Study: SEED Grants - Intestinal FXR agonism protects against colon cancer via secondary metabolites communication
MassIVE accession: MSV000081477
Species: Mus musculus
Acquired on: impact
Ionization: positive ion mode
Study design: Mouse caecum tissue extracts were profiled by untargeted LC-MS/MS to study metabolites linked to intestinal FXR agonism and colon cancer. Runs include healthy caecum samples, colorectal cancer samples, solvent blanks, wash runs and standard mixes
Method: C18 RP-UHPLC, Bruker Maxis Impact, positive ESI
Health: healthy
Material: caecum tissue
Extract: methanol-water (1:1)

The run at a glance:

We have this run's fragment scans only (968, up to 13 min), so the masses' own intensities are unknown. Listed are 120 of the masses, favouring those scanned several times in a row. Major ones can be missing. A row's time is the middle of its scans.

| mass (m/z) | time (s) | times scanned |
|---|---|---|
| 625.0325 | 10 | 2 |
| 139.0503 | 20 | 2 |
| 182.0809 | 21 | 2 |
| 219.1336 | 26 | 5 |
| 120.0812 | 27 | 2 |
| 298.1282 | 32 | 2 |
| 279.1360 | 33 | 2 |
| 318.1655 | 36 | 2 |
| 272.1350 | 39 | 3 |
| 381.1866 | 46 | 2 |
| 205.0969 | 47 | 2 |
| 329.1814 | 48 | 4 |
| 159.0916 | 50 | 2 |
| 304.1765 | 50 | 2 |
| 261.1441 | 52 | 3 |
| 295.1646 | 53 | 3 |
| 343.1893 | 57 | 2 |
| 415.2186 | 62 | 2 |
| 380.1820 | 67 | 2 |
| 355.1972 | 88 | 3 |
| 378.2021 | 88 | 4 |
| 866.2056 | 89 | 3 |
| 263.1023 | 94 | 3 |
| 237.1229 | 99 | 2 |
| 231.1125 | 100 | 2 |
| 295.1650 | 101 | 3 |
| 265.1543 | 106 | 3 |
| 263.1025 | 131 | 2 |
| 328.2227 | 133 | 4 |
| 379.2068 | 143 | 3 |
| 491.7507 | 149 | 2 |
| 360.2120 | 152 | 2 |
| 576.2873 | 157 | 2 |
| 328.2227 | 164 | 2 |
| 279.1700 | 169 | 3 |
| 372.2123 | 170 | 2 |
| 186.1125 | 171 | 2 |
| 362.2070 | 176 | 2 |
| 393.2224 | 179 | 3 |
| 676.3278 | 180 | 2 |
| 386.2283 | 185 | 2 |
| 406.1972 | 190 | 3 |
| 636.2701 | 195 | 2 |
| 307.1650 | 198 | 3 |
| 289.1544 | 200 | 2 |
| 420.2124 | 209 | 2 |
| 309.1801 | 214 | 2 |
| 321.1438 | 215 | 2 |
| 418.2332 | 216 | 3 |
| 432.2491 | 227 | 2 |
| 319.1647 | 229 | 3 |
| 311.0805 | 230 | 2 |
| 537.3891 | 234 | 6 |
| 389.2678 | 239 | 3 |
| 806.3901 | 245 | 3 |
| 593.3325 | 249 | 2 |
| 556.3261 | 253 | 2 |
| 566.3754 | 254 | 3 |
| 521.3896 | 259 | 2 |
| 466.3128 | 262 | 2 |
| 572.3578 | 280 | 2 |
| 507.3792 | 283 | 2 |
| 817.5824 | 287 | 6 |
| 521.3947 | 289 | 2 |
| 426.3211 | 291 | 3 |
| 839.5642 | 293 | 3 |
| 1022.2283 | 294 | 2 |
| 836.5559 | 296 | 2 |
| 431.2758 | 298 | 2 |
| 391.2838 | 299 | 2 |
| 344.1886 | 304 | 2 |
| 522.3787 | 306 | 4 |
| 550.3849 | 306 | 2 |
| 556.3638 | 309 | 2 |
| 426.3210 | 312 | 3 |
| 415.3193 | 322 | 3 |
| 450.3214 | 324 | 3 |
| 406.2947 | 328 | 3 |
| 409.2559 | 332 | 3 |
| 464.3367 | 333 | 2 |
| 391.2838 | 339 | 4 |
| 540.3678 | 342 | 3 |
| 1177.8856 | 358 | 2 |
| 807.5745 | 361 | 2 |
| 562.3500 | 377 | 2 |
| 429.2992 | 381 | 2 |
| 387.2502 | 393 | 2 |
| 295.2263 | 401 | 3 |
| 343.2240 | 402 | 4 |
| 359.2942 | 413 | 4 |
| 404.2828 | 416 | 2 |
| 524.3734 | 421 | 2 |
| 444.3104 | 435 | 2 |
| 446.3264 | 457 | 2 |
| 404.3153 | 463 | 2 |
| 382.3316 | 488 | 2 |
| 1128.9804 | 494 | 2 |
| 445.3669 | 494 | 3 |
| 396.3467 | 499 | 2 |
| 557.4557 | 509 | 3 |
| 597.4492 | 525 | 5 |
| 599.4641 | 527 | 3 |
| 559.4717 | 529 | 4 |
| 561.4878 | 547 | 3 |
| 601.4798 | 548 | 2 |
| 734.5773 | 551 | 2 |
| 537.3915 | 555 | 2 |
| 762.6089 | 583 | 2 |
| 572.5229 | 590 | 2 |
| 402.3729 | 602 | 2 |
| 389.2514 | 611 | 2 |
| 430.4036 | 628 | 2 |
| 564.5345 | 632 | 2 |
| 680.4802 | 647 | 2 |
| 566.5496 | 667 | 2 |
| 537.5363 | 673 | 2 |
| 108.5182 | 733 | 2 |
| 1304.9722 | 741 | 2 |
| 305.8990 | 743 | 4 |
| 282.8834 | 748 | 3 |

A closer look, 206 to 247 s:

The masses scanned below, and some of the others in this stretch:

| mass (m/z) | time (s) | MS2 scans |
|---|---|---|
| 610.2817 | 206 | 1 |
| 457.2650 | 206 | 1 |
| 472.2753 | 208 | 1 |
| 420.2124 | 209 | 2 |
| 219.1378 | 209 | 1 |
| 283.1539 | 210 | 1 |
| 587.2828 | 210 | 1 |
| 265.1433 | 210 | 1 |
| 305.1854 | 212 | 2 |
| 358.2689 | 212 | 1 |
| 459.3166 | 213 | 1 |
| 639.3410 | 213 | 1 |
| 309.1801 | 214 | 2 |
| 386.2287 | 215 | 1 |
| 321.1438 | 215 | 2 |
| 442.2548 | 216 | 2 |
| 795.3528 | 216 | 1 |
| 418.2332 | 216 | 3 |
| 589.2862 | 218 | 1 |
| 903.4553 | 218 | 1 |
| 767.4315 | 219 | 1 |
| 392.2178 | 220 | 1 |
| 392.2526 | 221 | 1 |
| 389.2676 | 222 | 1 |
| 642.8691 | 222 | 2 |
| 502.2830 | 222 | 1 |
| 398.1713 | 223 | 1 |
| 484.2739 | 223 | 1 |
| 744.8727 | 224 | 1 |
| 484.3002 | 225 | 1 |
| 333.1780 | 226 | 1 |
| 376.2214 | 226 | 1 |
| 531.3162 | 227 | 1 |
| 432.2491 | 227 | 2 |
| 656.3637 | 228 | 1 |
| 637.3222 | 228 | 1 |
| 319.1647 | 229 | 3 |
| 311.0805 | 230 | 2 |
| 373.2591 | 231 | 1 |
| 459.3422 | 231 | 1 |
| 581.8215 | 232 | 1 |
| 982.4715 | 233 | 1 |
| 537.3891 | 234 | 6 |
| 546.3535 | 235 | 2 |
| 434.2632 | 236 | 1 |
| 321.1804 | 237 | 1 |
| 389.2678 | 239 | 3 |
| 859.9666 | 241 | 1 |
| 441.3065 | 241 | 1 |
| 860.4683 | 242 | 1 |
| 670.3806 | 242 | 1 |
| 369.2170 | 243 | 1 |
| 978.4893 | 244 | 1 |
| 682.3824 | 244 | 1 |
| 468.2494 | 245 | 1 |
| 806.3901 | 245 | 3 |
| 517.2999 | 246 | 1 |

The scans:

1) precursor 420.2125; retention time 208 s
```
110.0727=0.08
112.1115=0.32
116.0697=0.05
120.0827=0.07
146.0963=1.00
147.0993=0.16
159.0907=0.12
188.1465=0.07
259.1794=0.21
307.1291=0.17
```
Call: Best ion formula, uncertain: C21H30N3O6+.
Assigned peaks: m/z 307.1291 C15H19N2O5+ | m/z 259.1794 C16H23N2O+ | m/z 159.0907 C10H11N2+ | m/z 146.0963 C10H12N+ | m/z 116.0697 C5H10NO2+ | m/z 112.1115 C7H14N+

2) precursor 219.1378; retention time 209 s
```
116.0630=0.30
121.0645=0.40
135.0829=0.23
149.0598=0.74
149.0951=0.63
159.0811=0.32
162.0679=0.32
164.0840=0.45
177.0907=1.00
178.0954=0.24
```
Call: Ion formula C14H19O2+; adduct and structure open.
Assigned peaks: m/z 177.0907 C11H13O2+ | m/z 164.0840 C10H12O2+• | m/z 162.0679 C10H10O2+• | m/z 159.0811 C11H11O+ | m/z 149.0598 C9H9O2+ | m/z 121.0645 C8H9O+ | m/z 116.0630 C9H8+•

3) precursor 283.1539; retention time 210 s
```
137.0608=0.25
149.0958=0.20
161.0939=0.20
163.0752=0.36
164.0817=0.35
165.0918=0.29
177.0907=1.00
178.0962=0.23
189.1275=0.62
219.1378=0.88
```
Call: Likely formula C15H22O5 ([M+H]+, ion C15H23O5+).
Assigned peaks: m/z 219.1378 C14H19O2+ | m/z 189.1275 C13H17O+ | m/z 177.0907 C11H13O2+ | m/z 165.0918 C10H13O2+ | m/z 163.0752 C10H11O2+ | m/z 149.0958 C10H13O+

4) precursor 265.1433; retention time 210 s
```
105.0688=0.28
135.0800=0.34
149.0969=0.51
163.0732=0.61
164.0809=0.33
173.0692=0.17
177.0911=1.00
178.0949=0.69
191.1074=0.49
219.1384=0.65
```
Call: Ion formula C15H21O4+; adduct and structure open.

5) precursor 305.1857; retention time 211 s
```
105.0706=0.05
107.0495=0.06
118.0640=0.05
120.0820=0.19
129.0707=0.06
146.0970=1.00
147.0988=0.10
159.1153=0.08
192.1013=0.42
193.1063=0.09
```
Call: Likely formula C17H24N2O3 ([M+H]+, ion C17H25N2O3+). A better scan would help confirm this.
Assigned peaks: m/z 192.1013 C11H14NO2+ | m/z 146.0970 C10H12N+ | m/z 129.0707 C10H9+ | m/z 107.0495 C7H7O+ | m/z 105.0706 C8H9+

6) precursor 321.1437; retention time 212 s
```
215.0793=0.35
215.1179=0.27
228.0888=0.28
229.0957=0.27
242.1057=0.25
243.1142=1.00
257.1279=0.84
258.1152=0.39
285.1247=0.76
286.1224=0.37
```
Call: Best ion formula, uncertain: C16H21N2O5+. A better scan would help confirm this.

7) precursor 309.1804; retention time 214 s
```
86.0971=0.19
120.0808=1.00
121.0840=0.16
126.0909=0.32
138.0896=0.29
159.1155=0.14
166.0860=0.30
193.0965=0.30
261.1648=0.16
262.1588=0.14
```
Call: Best ion formula, uncertain: C16H25N2O4+. Likely class: Carboxylic acids and derivatives.
Structure candidates for C16H24N2O4 [M+H]+, most likely first: Bestatin, CC(C)CC(NC(=O)C(O)C(N)Cc1ccccc1)C(=O)O: 0.23 | none of these: 0.77
Assigned peaks: m/z 193.0965 C10H13N2O2+ | m/z 166.0860 C9H12NO2+ | m/z 126.0909 C7H12NO+ | m/z 120.0808 C8H10N+ | m/z 86.0971 C5H12N+

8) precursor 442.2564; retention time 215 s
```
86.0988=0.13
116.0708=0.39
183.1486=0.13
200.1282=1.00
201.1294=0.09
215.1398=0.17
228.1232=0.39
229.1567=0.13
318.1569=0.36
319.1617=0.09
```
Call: Best ion formula, uncertain: C21H36N3O7+. A better scan would help confirm this.
Structure candidates for C21H35N3O7 [M+H]+, most likely first: COC(=O)CCC(=O)NC(CC(C)C)C(=O)NC(C(=O)N1CCCC1C(=O)O)C(C)C: 0.13 | none of these: 0.87
Assigned peaks: m/z 229.1567 C14H19N3+• | m/z 228.1232 C11H18NO4+ | m/z 215.1398 C10H19N2O3+ | m/z 200.1282 C10H18NO3+ | m/z 183.1486 C10H19N2O+ | m/z 116.0708 C5H10NO2+

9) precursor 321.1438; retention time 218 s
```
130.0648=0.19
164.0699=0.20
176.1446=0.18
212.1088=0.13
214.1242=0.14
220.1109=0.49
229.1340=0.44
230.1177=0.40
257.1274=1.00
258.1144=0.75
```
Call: Best ion formula, uncertain: C16H21N2O5+.
Assigned peaks: m/z 257.1274 C15H17N2O2+ | m/z 230.1177 C14H16NO2+ | m/z 229.1340 C14H17N2O+ | m/z 164.0699 C9H10NO2+ | m/z 130.0648 C9H8N+

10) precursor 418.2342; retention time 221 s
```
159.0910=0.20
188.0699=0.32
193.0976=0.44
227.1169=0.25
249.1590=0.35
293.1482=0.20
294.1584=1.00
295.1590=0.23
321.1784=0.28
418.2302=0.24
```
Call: By mass alone: 159.0910 C10H11N2+. Possible markers: 159.0910 (tryptophan immonium). Formula: undetermined. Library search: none.

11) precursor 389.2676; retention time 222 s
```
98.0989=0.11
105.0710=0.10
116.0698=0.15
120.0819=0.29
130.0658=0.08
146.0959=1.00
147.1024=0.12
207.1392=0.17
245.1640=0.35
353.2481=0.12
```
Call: By mass alone: 146.0959 C10H12N+, 130.0658 C9H8N+. Formula: undetermined. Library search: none.

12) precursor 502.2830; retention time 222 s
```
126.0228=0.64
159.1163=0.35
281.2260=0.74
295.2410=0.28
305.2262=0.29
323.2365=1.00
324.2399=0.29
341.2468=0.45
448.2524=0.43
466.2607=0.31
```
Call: Likely formula C25H43NO7S ([M+H]+, ion C25H44NO7S+). Likely class: Steroids and steroid derivatives.
Structure candidates for C25H43NO7S [M+H]+, most likely first: CC(CC(=O)NCCS(=O)(=O)O)C1CCC2C3C(O)C(O)C4CC(O)CCC4(C)C3CCC12C (in silico): 0.21 | CC12CCC(O)CC1CC(O)C1C2CC(O)C2(C)C(CCCC(=O)NCCS(=O)(=O)O)CCC12: 0.05 | CC(CC(=O)NCCS(=O)(=O)O)C1CCC2C3C(O)CC4CC(O)CCC4(C)C3CC(O)C12C: 0.03 | none of these: 0.71
Assigned peaks: m/z 466.2607 C25H40NO5S+ | m/z 448.2524 C25H38NO4S+ | m/z 341.2468 C23H33O2+ | m/z 323.2365 C23H31O+ | m/z 305.2262 C23H29+ | m/z 295.2410 C22H31+ | m/z 159.1163 C12H15+ | m/z 126.0228 C2H8NO3S+

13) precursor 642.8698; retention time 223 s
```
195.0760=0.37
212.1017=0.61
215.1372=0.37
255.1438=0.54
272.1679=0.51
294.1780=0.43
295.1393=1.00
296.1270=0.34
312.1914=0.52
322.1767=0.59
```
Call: Formula: undetermined. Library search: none.

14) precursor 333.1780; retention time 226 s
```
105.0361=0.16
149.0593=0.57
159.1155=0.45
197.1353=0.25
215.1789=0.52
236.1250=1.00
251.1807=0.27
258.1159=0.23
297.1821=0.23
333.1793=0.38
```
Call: Best ion formula, uncertain: C16H26N2NaO4+.
Assigned peaks: m/z 333.1793 precursor | m/z 297.1821 C15H25N2O4+ | m/z 236.1250 C11H19NNaO3+ | m/z 149.0593 C9H9O2+

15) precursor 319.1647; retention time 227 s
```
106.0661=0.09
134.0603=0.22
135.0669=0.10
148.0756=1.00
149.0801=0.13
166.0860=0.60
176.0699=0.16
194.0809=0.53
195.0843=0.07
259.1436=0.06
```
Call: Ion formula C17H23N2O4+; adduct and structure open.
Assigned peaks: m/z 259.1436 C15H19N2O2+ | m/z 194.0809 C10H12NO3+ | m/z 176.0699 C10H10NO2+ | m/z 166.0860 C9H12NO2+ | m/z 148.0756 C9H10NO+ | m/z 134.0603 C8H8NO+

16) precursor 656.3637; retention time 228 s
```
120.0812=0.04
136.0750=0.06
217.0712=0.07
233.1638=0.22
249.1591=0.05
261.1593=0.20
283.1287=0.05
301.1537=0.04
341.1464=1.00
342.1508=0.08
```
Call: Likely formula C34H49N5O8 ([M+H]+, ion C34H50N5O8+).
Structure candidates for C34H49N5O8 [M+H]+, most likely first: CC(C)CC(NC(=O)C(N)Cc1ccccc1)C(=O)NC(CC(C)C)C(=O)NC(Cc1ccc(O)cc1)C(=O)NC(C(=O)O)C(C)O (in silico): 0.08 | CCC(C)C(NC(=O)C(CC(C)C)NC(=O)C(N)Cc1ccccc1)C(=O)NC(Cc1ccc(O)cc1)C(=O)NC(C(=O)O)C(C)O (in silico): 0.03 | none of these: 0.89
Assigned peaks: m/z 341.1464 C14H21N4O6+ | m/z 283.1287 C13H19N2O5+ | m/z 261.1593 C15H21N2O2+ | m/z 249.1591 C14H21N2O2+ | m/z 233.1638 C12H19N5+• | m/z 136.0750 C8H10NO+ | m/z 120.0812 C8H10N+

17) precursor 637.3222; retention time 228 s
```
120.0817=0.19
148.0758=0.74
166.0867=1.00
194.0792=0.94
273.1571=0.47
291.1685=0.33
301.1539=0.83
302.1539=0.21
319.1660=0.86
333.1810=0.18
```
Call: Best ion formula, uncertain: C34H45N4O8+.
Assigned peaks: m/z 333.1810 C18H25N2O4+ | m/z 319.1660 C17H23N2O4+ | m/z 302.1539 C21H20NO+ | m/z 301.1539 C17H21N2O3+ | m/z 166.0867 C9H12NO2+ | m/z 148.0758 C9H10NO+ | m/z 120.0817 C8H10N+

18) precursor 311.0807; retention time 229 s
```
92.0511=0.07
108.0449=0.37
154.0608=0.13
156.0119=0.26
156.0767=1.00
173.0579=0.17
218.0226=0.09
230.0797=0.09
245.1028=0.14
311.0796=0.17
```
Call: Likely Sulfadimethoxine, COc1cc(NS(=O)(=O)c2ccc(N)cc2)nc(OC)n1 (C12H14N4O4S, [M+H]+). Likely class: Benzene and substituted derivatives.
Structure candidates for C12H14N4O4S [M+H]+, most likely first: Sulfadimethoxine, COc1cc(NS(=O)(=O)c2ccc(N)cc2)nc(OC)n1: 0.78 | sulphamoprine, COc1cc(OC)nc(NS(=O)(=O)c2ccc(N)cc2)n1: 0.09 | Sulfadoxine, COc1ncnc(NS(=O)(=O)c2ccc(N)cc2)c1OC: 0.05 | none of these: 0.08
Assigned peaks: m/z 311.0796 precursor | m/z 245.1028 C12H13N4O2+ | m/z 218.0226 C6H8N3O4S+ (piece *S(=O)(=O)Nc1cc(OC)nc(OC)n1) | m/z 173.0579 C9H7N3O+• | m/z 156.0767 C6H10N3O2+ (piece *Nc1cc(OC)nc(OC)n1) | m/z 156.0119 C6H6NO2S+ (piece *S(=O)(=O)c1ccc(N)cc1) | m/z 154.0608 C6H8N3O2+ (piece *Nc1cc(OC)nc(OC)n1) | m/z 108.0449 C6H6NO+

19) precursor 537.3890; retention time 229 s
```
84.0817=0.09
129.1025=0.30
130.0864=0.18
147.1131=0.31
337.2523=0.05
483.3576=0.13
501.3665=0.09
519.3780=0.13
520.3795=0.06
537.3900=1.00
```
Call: Likely formula C30H52N2O6 ([M+H]+, ion C30H53N2O6+). Likely class: Steroids and steroid derivatives.
Assigned peaks: m/z 537.3900 precursor | m/z 519.3780 C30H51N2O5+ | m/z 483.3576 C30H47N2O3+ | m/z 147.1131 C6H15N2O2+ | m/z 130.0864 C6H12NO2+ | m/z 129.1025 C6H13N2O+ | m/z 84.0817 C5H10N+

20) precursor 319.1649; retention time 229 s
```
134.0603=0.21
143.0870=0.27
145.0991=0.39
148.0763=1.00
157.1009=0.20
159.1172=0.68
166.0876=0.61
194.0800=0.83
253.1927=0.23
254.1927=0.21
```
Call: Likely formula C17H22N2O4 ([M+H]+, ion C17H23N2O4+).

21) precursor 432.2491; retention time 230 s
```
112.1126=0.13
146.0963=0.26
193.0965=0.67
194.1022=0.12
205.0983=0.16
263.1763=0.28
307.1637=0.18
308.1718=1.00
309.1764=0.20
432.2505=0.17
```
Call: By mass alone: 146.0963 C10H12N+, 112.1126 C7H14N+. Formula: undetermined. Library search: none.

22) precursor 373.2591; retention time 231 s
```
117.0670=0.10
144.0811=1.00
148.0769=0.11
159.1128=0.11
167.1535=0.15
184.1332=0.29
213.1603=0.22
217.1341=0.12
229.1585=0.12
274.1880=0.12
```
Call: By mass alone: 167.1535 C10H19N2+, 159.1128 C7H15N2O2+, 144.0811 C10H10N+. Candidate ion formulas, none certain: C21H33N4O2+, score 0.13. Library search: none.

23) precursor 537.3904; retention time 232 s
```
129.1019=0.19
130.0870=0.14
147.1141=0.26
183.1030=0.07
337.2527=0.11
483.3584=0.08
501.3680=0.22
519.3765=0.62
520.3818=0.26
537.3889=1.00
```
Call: Ion formula C30H53N2O6+; adduct and structure open. A better scan would help confirm this.

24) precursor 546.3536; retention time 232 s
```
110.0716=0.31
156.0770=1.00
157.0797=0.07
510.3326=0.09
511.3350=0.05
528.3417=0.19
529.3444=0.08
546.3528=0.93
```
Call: Likely formula C30H47N3O6 ([M+H]+, ion C30H48N3O6+). Likely class: Steroids and steroid derivatives.
Structure candidates for C30H47N3O6 [M+H]+, most likely first: His-CA, CC(CCC(=O)NC(Cc1cnc[nH]1)C(=O)O)C1CCC2C3C(O)CC4CC(O)CCC4(C)C3CC(O)C12C: 0.14 | His-bMCA, CC(CCC(=O)NC(Cc1cnc[nH]1)C(=O)O)C1CCC2C3C(O)C(O)C4CC(O)CCC4(C)C3CCC12C (in silico): 0.08 | none of these: 0.78
Assigned peaks: m/z 546.3528 precursor | m/z 528.3417 C30H46N3O5+ | m/z 510.3326 C30H44N3O4+ | m/z 156.0770 C6H10N3O2+ | m/z 110.0716 C5H8N3+

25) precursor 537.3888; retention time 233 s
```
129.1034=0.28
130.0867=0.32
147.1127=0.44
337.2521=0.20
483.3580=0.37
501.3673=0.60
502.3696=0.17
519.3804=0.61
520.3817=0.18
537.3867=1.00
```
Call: Likely formula C30H52N2O6 ([M+H]+, ion C30H53N2O6+). Likely class: Steroids and steroid derivatives.
Assigned peaks: m/z 537.3867 precursor | m/z 519.3804 C30H51N2O5+ | m/z 501.3673 C30H49N2O4+ | m/z 483.3580 C30H47N2O3+ | m/z 147.1127 C6H15N2O2+ | m/z 130.0867 C6H12NO2+

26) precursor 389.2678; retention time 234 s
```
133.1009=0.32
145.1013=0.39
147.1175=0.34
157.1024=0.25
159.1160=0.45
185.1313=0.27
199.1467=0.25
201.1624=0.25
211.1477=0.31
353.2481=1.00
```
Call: Ion formula C24H37O4+; adduct and structure open. Likely class: Steroids and steroid derivatives.
Assigned peaks: m/z 353.2481 C24H33O2+ | m/z 211.1477 C16H19+ | m/z 159.1160 C12H15+ | m/z 147.1175 C11H15+ | m/z 145.1013 C11H13+ | m/z 133.1009 C10H13+

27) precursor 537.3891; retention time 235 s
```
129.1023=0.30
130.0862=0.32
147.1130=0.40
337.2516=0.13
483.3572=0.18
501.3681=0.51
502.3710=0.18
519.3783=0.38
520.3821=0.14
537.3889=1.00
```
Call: Likely formula C30H52N2O6 ([M+H]+, ion C30H53N2O6+). Likely class: Steroids and steroid derivatives.
Assigned peaks: m/z 537.3889 precursor | m/z 519.3783 C30H51N2O5+ | m/z 501.3681 C30H49N2O4+ | m/z 483.3572 C30H47N2O3+ | m/z 147.1130 C6H15N2O2+ | m/z 130.0862 C6H12NO2+ | m/z 129.1023 C6H13N2O+

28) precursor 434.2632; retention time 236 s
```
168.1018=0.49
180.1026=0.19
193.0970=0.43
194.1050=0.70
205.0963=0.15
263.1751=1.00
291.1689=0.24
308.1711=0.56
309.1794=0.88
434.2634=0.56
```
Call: Ion formula C23H36N3O5+; adduct and structure open.
Assigned peaks: m/z 434.2634 precursor | m/z 263.1751 C15H23N2O2+ | m/z 205.0963 C11H13N2O2+ | m/z 194.1050 C10H14N2O2+• | m/z 193.0970 C10H13N2O2+ | m/z 180.1026 C10H14NO2+ | m/z 168.1018 C9H14NO2+

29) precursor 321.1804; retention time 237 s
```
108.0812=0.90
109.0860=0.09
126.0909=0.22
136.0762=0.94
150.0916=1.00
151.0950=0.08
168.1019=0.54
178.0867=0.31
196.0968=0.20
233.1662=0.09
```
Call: Likely formula C17H24N2O4 ([M+H]+, ion C17H25N2O4+).
Assigned peaks: m/z 196.0968 C10H14NO3+ | m/z 178.0867 C10H12NO2+ | m/z 168.1019 C9H14NO2+ | m/z 150.0916 C9H12NO+ | m/z 136.0762 C8H10NO+ | m/z 126.0909 C7H12NO+ | m/z 108.0812 C7H10N+

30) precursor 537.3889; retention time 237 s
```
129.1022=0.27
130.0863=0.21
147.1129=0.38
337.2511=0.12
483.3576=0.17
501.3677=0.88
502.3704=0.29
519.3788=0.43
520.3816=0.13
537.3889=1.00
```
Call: Likely formula C30H52N2O6 ([M+H]+, ion C30H53N2O6+). Likely class: Steroids and steroid derivatives.
Assigned peaks: m/z 537.3889 precursor | m/z 519.3788 C30H51N2O5+ | m/z 501.3677 C30H49N2O4+ | m/z 483.3576 C30H47N2O3+ | m/z 147.1129 C6H15N2O2+ | m/z 130.0863 C6H12NO2+ | m/z 129.1022 C6H13N2O+

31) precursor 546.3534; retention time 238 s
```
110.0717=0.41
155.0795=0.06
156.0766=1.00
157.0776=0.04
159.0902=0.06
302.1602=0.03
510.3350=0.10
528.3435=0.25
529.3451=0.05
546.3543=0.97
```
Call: Likely formula C30H47N3O6 ([M+H]+, ion C30H48N3O6+). Likely class: Steroids and steroid derivatives.
Structure candidates for C30H47N3O6 [M+H]+, most likely first: CC(CCC(=O)O)C1CCC2C3C(O)CC4CC(NC(Cc5cnc[nH]5)C(=O)O)CCC4(C)C3CC(O)C12C: 0.27 | His-bMCA, CC(CCC(=O)NC(Cc1cnc[nH]1)C(=O)O)C1CCC2C3C(O)C(O)C4CC(O)CCC4(C)C3CCC12C (in silico): 0.06 | none of these: 0.67
Assigned peaks: m/z 546.3543 precursor | m/z 528.3435 C30H46N3O5+ | m/z 156.0766 C6H10N3O2+ | m/z 110.0717 C5H8N3+

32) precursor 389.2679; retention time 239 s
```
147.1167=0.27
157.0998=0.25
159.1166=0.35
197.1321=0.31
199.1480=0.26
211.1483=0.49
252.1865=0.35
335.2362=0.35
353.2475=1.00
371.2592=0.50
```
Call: Ion formula C24H37O4+; adduct and structure open. Likely class: Steroids and steroid derivatives.
Assigned peaks: m/z 371.2592 C24H35O3+ | m/z 353.2475 C24H33O2+ | m/z 335.2362 C24H31O+ | m/z 252.1865 C19H24+• | m/z 211.1483 C16H19+ | m/z 199.1480 C15H19+ | m/z 197.1321 C15H17+ | m/z 159.1166 C12H15+ | m/z 147.1167 C11H15+

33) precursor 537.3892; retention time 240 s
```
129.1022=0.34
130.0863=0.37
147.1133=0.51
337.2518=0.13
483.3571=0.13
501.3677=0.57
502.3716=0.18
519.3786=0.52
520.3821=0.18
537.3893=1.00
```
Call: Likely formula C30H52N2O6 ([M+H]+, ion C30H53N2O6+). Likely class: Steroids and steroid derivatives.
Assigned peaks: m/z 537.3893 precursor | m/z 519.3786 C30H51N2O5+ | m/z 501.3677 C30H49N2O4+ | m/z 483.3571 C30H47N2O3+ | m/z 147.1133 C6H15N2O2+ | m/z 130.0863 C6H12NO2+ | m/z 129.1022 C6H13N2O+

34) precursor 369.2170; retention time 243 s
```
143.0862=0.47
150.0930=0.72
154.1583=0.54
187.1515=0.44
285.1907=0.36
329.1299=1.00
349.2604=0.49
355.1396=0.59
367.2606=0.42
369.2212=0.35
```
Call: Best ion formula, uncertain: C22H29N2O3+. Some main peaks are unassigned, so the spectrum may be mixed.

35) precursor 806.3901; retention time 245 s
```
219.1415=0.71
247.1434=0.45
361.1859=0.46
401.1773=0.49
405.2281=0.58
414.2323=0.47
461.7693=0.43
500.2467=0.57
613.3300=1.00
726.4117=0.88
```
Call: Formula: undetermined. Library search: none.

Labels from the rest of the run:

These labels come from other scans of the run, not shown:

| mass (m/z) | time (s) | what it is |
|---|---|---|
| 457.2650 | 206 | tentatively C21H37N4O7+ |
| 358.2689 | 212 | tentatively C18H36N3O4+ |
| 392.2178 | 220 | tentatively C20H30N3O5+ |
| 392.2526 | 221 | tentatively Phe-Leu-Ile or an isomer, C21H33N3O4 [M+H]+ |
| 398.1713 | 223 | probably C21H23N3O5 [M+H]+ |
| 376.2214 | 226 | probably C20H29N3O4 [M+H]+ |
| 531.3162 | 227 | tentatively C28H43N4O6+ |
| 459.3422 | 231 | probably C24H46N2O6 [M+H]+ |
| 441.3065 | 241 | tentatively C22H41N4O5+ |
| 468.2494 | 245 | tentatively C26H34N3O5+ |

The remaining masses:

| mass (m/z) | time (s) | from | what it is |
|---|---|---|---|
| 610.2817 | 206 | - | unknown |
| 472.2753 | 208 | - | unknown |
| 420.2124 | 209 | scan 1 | tentatively C21H30N3O6+ |
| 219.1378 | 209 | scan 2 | C14H19O2+ |
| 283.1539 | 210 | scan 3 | probably C15H22O5 [M+H]+ |
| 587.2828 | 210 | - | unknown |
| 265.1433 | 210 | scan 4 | probably C15H21O4+ |
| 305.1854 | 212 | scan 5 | probably C17H24N2O3 [M+H]+ |
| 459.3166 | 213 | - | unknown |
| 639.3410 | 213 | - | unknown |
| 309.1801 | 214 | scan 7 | tentatively C16H25N2O4+ |
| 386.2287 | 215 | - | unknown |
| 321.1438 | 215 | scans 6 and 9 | tentatively C16H21N2O5+ |
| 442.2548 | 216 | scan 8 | tentatively C21H36N3O7+ |
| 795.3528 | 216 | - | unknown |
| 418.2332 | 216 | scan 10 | unknown |
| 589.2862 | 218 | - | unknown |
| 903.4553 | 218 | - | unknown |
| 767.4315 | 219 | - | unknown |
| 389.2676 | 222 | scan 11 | unknown |
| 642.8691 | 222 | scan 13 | unknown |
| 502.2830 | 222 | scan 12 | probably C25H43NO7S [M+H]+ |
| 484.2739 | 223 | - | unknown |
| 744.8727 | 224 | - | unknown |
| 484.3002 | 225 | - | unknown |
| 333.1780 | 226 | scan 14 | tentatively C16H26N2NaO4+ |
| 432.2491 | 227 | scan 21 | unknown |
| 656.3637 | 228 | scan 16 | probably C34H49N5O8 [M+H]+ |
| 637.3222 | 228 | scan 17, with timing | probably [2M+H]+ of the molecule that gives 319.1647 (C17H22N2O4) |
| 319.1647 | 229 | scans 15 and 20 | probably C17H22N2O4 [M+H]+ |
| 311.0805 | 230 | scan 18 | likely Sulfadimethoxine, C12H14N4O4S [M+H]+, often an added standard |
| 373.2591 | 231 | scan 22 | unknown |
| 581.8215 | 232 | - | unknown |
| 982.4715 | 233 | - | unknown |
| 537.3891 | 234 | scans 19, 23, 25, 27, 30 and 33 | probably C30H52N2O6 [M+H]+ |
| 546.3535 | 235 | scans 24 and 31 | probably C30H47N3O6 [M+H]+ |
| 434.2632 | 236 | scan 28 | C23H36N3O5+ |
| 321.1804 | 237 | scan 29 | probably C17H24N2O4 [M+H]+ |
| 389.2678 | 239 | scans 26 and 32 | C24H37O4+ |
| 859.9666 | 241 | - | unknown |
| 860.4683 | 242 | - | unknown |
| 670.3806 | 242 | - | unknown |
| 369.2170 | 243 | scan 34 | tentatively C22H29N2O3+ (the spectrum may be mixed) |
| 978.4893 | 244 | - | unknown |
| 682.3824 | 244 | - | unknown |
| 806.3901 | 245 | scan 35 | unknown |
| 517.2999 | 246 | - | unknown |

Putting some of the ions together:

- At 229 s, 2 masses probably come from one molecule, C17H22N2O4: 319.1647 [M+H]+ and 637.3222 [2M+H]+.